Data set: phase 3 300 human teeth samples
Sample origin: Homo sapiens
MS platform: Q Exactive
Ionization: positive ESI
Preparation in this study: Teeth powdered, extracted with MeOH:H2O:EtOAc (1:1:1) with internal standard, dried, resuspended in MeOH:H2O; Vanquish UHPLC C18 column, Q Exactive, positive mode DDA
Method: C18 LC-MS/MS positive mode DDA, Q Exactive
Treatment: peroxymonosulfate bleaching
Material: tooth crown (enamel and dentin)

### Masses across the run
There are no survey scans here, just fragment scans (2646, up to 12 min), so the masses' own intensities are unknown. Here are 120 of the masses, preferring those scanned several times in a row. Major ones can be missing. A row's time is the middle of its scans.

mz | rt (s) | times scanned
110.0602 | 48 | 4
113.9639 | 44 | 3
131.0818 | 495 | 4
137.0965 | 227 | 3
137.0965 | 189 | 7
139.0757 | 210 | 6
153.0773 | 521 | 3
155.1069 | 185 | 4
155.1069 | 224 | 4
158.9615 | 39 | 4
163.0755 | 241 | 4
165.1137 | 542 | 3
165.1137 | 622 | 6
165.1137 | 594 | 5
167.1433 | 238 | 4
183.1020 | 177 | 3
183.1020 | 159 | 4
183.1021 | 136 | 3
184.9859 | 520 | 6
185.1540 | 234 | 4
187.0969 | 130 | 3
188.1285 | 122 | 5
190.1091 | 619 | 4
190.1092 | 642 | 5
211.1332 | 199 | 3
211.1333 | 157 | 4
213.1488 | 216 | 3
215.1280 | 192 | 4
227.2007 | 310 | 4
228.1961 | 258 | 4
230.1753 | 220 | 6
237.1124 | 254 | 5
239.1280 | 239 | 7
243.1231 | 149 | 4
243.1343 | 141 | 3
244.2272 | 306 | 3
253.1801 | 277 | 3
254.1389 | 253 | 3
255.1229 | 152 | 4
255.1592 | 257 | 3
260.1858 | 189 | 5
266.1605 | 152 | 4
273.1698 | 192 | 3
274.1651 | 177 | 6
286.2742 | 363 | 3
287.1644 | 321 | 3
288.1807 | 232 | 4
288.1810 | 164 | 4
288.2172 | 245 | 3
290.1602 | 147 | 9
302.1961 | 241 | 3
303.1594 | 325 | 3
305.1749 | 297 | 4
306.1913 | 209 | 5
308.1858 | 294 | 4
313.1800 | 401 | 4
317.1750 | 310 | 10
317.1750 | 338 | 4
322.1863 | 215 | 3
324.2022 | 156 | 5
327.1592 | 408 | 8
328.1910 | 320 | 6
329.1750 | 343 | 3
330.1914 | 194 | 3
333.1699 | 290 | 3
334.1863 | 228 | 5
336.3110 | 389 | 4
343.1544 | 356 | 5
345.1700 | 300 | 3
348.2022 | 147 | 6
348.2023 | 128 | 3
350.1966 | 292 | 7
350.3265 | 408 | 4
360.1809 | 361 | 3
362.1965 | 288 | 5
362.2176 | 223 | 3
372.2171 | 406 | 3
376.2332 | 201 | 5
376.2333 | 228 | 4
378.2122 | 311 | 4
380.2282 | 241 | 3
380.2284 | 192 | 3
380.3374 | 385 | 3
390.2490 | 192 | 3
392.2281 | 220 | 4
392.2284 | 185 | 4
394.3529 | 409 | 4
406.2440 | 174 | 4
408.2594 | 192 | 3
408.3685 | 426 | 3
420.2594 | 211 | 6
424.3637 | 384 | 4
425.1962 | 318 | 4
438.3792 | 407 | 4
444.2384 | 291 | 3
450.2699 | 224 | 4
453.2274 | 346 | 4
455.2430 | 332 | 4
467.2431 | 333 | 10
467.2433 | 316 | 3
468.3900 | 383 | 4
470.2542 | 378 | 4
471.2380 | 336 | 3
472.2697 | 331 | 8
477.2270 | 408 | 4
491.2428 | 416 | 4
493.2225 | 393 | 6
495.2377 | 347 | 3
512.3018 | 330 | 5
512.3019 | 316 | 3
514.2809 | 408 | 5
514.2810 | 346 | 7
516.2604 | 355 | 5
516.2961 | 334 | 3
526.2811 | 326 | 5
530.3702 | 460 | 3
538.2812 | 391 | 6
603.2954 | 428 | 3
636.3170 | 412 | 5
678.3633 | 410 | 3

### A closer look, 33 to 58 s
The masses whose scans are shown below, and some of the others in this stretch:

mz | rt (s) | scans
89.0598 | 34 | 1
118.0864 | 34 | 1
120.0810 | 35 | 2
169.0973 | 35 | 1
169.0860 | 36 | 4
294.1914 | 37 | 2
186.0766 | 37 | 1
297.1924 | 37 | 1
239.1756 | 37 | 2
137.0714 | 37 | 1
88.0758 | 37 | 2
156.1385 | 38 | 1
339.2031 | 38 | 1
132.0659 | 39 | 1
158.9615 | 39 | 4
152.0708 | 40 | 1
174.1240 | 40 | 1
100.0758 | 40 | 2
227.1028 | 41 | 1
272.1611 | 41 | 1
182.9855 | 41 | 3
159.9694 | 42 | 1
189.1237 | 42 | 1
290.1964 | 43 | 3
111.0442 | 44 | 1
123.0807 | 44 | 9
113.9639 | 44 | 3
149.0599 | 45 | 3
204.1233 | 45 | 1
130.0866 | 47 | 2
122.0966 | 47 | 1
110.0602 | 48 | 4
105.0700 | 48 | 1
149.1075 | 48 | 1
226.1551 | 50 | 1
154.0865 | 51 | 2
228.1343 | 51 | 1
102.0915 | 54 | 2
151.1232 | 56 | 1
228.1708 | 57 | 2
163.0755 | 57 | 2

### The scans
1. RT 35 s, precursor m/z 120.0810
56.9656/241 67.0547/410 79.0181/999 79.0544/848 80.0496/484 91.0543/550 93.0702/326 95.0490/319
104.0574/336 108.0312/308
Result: Best ion formula, uncertain: C8H10N+. Estimated probability 0.67.
Annotated peaks: m/z 67.0547 C5H7+ loss of C3H3N | m/z 79.0544 C6H7+ loss of C2H3N | m/z 80.0496 C5H6N+ loss of C3H4 | m/z 91.0543 C7H7+ loss of CH3N | m/z 93.0702 C7H9+ loss of HCN

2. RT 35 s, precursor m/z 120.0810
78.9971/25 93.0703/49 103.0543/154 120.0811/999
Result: Composition C8H10N+; not identified further. Estimated probability 0.99.
Annotated peaks: m/z 93.0703 C7H9+ loss of HCN | m/z 103.0543 C8H7+ loss of NH3 | m/z 120.0811 C8H10N+ precursor

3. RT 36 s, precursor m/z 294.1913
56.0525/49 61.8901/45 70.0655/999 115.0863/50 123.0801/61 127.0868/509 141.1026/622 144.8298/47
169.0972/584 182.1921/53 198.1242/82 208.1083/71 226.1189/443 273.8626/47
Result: Fragments with one fitting formula: 169.0972 C8H13N2O2+, 141.1026 C7H13N2O+, 127.0868 C6H11N2O+, 70.0655 C4H8N+. Formula: undetermined. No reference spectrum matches.

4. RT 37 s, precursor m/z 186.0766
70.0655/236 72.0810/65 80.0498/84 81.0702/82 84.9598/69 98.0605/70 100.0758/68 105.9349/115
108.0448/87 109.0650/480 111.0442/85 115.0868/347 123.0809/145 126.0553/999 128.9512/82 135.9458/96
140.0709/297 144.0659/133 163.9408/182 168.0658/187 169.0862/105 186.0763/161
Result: Composition C8H12NO4+; not identified further. Estimated probability 0.97.
Annotated peaks: m/z 70.0655 C4H8N+ | m/z 72.0810 C4H10N+ | m/z 80.0498 C5H6N+ | m/z 81.0702 C6H9+ | m/z 98.0605 C5H8NO+ loss of C3H4O3 | m/z 100.0758 C5H10NO+ loss of C3H2O3 | m/z 108.0448 C6H6NO+ loss of C2H6O3 | m/z 109.0650 C7H9O+ loss of CH3NO3 | m/z 111.0442 C6H7O2+ loss of C2H5NO2 | m/z 126.0553 C6H8NO2+ loss of C2H4O2 | m/z 140.0709 C7H10NO2+ loss of CH2O2 | m/z 144.0659 C6H10NO3+ loss of C2H2O | m/z 168.0658 C8H10NO3+ loss of H2O | m/z 186.0763 C8H12NO4+ precursor

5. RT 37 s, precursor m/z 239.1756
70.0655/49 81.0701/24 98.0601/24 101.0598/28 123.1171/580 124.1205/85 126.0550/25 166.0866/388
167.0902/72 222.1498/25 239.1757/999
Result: [M+H]+ of C13H22N2O2; best candidate, uncertain: 1-(2,2,6,6-tetramethylpiperidin-4-yl)pyrrolidine-2,5-dione, CC1(C)CC(N2C(=O)CCC2=O)CC(C)(C)N1. Estimated probability 0.52.
Structure candidates for C13H22N2O2 [M+H]+, most likely first: 1-(2,2,6,6-tetramethylpiperidin-4-yl)pyrrolidine-2,5-dione, CC1(C)CC(N2C(=O)CCC2=O)CC(C)(C)N1, p=0.52 | other, p=0.48
Annotated peaks: m/z 70.0655 C4H8N+ | m/z 81.0701 C6H9+ | m/z 98.0601 C5H8NO+ | m/z 101.0598 C5H9O2+ | m/z 123.1171 C9H15+ | m/z 126.0550 C6H8NO2+ | m/z 166.0866 C9H12NO2+ loss of C4H11N | m/z 222.1498 C13H20NO2+ loss of NH3 | m/z 239.1757 C13H23N2O2+ precursor

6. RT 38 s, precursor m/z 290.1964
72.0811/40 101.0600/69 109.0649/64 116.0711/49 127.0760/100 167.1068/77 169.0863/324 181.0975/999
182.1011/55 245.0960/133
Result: Best ion formula, uncertain: C14H28NO5+. The call may need more than this one scan. Much of the strong signal is not assigned to this ion.

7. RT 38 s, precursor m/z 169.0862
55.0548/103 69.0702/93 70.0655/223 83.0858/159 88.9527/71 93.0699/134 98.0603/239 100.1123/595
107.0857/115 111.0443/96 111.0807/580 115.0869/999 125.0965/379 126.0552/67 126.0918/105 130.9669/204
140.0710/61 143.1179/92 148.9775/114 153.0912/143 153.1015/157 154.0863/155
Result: Mass differences fit CO2 to 125.0965, C3H2O3 to 83.0858. Fragments with one fitting formula: 140.0710 C7H10NO2+, 126.0552 C6H8NO2+, 125.0965 C8H13O+, 115.0869 C5H11N2O+, 111.0807 C7H11O+, 111.0443 C6H7O2+, 107.0857 C8H11+, 98.0603 C5H8NO+, 93.0699 C7H9+, 83.0858 C6H11+, 69.0702 C5H9+, 55.0548 C4H7+. Formula: undetermined. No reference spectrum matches.

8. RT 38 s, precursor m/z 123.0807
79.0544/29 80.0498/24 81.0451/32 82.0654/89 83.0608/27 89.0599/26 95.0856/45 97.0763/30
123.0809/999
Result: Composition C8H11O+; not identified further. A better scan would help confirm this.

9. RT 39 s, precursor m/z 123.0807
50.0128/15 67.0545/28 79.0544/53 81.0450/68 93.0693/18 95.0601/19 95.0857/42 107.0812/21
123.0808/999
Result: Ion C8H11O+, likely [M+H]+ of C8H10O; structure open. Estimated probability 0.91.
Annotated peaks: m/z 67.0545 C5H7+ loss of C3H4O | m/z 79.0544 C6H7+ loss of C2H4O | m/z 93.0693 C7H9+ loss of CH2O | m/z 95.0857 C7H11+ loss of CO

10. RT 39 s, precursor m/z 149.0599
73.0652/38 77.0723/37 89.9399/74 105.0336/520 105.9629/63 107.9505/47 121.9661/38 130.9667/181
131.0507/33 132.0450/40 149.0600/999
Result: [M+H]+ of C9H8O2; best candidate, uncertain: Cinnamic acid, O=C(O)C=Cc1ccccc1. Estimated probability 0.56.
Structure candidates for C9H8O2 [M+H]+, most likely first: Cinnamic acid, O=C(O)C=Cc1ccccc1, p=0.56 | Vinyl benzoate, C=COC(=O)c1ccccc1, p=0.13 | other, p=0.31
Annotated peaks: m/z 105.0336 C7H5O+ loss of C2H4O | m/z 149.0600 C9H9O2+ precursor

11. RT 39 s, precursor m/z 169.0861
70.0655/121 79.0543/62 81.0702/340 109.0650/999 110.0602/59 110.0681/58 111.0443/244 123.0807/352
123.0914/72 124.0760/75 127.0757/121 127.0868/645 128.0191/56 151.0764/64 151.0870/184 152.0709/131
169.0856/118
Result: Mass differences fit C2H2O to 127.0757, C2H4O2 to 109.0650. Fragments with one fitting formula: 127.0868 C6H11N2O+, 127.0757 C7H11O2+, 124.0760 C7H10NO+, 111.0443 C6H7O2+, 110.0602 C6H8NO+, 109.0650 C7H9O+, 81.0702 C6H9+, 79.0543 C6H7+. Formula: undetermined. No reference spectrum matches.

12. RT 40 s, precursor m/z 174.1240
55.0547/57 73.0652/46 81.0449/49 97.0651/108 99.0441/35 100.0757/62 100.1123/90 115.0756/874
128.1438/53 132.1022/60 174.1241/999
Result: Ion C7H16N3O2+, likely [M+H]+ of C7H15N3O2; structure open. Estimated probability 0.94.
Annotated peaks: m/z 55.0547 C4H7+ | m/z 73.0652 C4H9O+ | m/z 81.0449 C4H5N2+ | m/z 97.0651 C6H9O+ loss of CH7N3O | m/z 99.0441 C5H7O2+ loss of C2H9N3 | m/z 100.0757 C5H10NO+ loss of C2H6N2O | m/z 100.1123 C6H14N+ loss of CH2N2O2 | m/z 115.0756 C6H11O2+ loss of CH5N3 | m/z 132.1022 C6H14NO2+ loss of CH2N2 | m/z 174.1241 C7H16N3O2+ precursor

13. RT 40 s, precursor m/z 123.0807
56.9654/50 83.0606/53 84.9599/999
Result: Best ion formula, uncertain: C8H11O+. Possibly formed in the source. Much of the strong signal is not assigned to this ion.

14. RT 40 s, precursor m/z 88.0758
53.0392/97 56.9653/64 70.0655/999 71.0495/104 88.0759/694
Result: Composition C4H10NO+; not identified further. A better scan would help confirm this. Estimated probability 0.98.
Annotated peaks: m/z 53.0392 C4H5+ loss of H2O + NH3 | m/z 70.0655 C4H8N+ loss of H2O | m/z 71.0495 C4H7O+ loss of NH3 | m/z 88.0759 C4H10NO+ precursor

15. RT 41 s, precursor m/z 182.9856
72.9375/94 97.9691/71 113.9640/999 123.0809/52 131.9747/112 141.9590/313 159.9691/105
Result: Likely inorganic or metal-containing ion. Estimated probability 0.80.

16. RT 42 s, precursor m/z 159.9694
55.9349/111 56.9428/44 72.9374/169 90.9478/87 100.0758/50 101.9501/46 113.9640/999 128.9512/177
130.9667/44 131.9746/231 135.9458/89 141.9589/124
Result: Likely inorganic or metal-containing ion. Estimated probability 0.80.

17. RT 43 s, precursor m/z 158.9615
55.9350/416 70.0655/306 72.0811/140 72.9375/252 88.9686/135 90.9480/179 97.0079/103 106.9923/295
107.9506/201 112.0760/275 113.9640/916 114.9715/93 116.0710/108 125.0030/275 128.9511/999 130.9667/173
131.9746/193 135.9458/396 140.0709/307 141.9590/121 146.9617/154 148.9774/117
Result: Likely salt cluster ion. Estimated probability 0.80.

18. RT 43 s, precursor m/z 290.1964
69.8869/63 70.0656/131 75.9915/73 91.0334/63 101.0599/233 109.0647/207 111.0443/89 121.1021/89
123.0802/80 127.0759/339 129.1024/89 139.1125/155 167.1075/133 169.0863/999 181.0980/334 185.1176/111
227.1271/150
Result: Best ion formula, uncertain: C14H28NO5+. Much of the strong signal is not assigned to this ion.

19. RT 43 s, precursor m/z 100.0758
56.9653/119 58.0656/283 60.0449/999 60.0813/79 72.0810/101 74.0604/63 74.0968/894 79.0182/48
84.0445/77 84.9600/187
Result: Composition C5H10NO+; not identified further. Estimated probability 0.97.
Annotated peaks: m/z 58.0656 C3H8N+ loss of C2H2O | m/z 60.0449 C2H6NO+ loss of C3H4 | m/z 72.0810 C4H10N+ loss of CO | m/z 74.0604 C3H8NO+ loss of C2H2 | m/z 84.0445 C4H6NO+ loss of CH4

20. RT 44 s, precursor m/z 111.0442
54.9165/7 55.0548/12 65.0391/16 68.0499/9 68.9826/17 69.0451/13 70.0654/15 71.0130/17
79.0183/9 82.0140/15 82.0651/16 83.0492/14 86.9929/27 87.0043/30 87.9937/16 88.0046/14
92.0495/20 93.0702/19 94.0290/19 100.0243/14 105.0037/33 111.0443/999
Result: Mass differences fit CO to 83.0492, CH4O to 79.0183, CH2O2 to 65.0391. Fragments with one fitting formula: 83.0492 C5H7O+, 79.0183 C5H3O+, 71.0130 C3H3O2+, 69.0451 C3H5N2+, 65.0391 C5H5+, 55.0548 C4H7+. Formula: undetermined. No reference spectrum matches.

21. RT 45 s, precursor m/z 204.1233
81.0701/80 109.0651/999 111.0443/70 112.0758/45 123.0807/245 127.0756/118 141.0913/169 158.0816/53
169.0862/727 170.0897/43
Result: Composition C9H18NO4+; not identified further. Estimated probability 1.00.
Annotated peaks: m/z 81.0701 C6H9+ | m/z 109.0651 C7H9O+ | m/z 111.0443 C6H7O2+ | m/z 127.0756 C7H11O2+ loss of C2H7NO2 | m/z 141.0913 C8H13O2+ loss of CH5NO2 | m/z 158.0816 C7H12NO3+ loss of C2H6O | m/z 169.0862 C9H13O3+ loss of H2O + NH3

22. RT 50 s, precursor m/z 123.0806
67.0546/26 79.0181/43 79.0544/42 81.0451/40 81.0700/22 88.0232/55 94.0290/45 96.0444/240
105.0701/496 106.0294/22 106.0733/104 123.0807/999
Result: Ion C8H11O+, likely [M+H]+ of C8H10O; structure open. Estimated probability 0.97.
Annotated peaks: m/z 67.0546 C5H7+ loss of C3H4O | m/z 79.0181 C5H3O+ loss of C3H8 | m/z 79.0544 C6H7+ loss of C2H4O | m/z 81.0700 C6H9+ loss of C2H2O | m/z 105.0701 C8H9+ loss of H2O

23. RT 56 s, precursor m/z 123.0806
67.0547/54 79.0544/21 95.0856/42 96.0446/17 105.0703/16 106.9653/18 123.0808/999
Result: Composition C8H11O+; not identified further. Estimated probability 1.00.
Annotated peaks: m/z 67.0547 C5H7+ loss of C3H4O | m/z 79.0544 C6H7+ loss of C2H4O | m/z 95.0856 C7H11+ loss of CO | m/z 105.0703 C8H9+ loss of H2O

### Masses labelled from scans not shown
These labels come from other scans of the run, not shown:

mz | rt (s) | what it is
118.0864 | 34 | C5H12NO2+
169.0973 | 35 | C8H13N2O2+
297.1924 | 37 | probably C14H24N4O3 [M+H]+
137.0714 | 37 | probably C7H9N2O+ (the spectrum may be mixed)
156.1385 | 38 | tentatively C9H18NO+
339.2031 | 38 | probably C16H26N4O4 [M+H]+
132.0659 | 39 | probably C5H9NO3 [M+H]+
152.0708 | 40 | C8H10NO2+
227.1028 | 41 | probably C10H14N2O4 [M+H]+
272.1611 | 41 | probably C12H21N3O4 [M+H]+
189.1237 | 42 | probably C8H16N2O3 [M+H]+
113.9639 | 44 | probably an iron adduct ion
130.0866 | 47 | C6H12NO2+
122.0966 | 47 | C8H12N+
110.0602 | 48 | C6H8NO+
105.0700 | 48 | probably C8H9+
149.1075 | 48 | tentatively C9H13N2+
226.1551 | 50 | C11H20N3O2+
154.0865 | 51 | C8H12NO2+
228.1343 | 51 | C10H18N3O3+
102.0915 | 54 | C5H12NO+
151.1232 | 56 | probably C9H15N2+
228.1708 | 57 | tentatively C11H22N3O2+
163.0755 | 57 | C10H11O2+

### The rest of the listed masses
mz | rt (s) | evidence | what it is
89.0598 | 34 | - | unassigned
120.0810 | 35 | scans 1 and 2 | tentatively C8H10N+
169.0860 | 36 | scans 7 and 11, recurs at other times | unassigned (perhaps background, or a peak's tail)
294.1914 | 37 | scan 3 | unassigned
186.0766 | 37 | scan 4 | C8H12NO4+
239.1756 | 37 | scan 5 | tentatively 1-(2,2,6,6-tetramethylpiperidin-4-yl)pyrrolidine-2,5-dione, C13H22N2O2 [M+H]+, usually a lab contaminant
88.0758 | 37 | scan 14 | probably C4H10NO+
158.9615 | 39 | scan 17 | probably a salt cluster ion
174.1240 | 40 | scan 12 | probably C7H15N3O2 [M+H]+
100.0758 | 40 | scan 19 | C5H10NO+
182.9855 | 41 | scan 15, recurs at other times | probably an inorganic or metal-containing ion (perhaps background, or a peak's tail)
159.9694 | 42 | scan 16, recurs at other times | probably an inorganic or metal-containing ion (perhaps background, or a peak's tail)
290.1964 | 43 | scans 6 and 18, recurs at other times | tentatively C14H28NO5+ (the spectrum may be mixed) (perhaps background, or a peak's tail)
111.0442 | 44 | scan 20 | unassigned
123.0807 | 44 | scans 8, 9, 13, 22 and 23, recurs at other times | probably C8H10O [M+H]+ (perhaps background, or a peak's tail)
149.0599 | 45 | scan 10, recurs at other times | tentatively Cinnamic acid, C9H8O2 [M+H]+ (perhaps background, or a peak's tail)
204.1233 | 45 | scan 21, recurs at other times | C9H18NO4+ (perhaps background, or a peak's tail)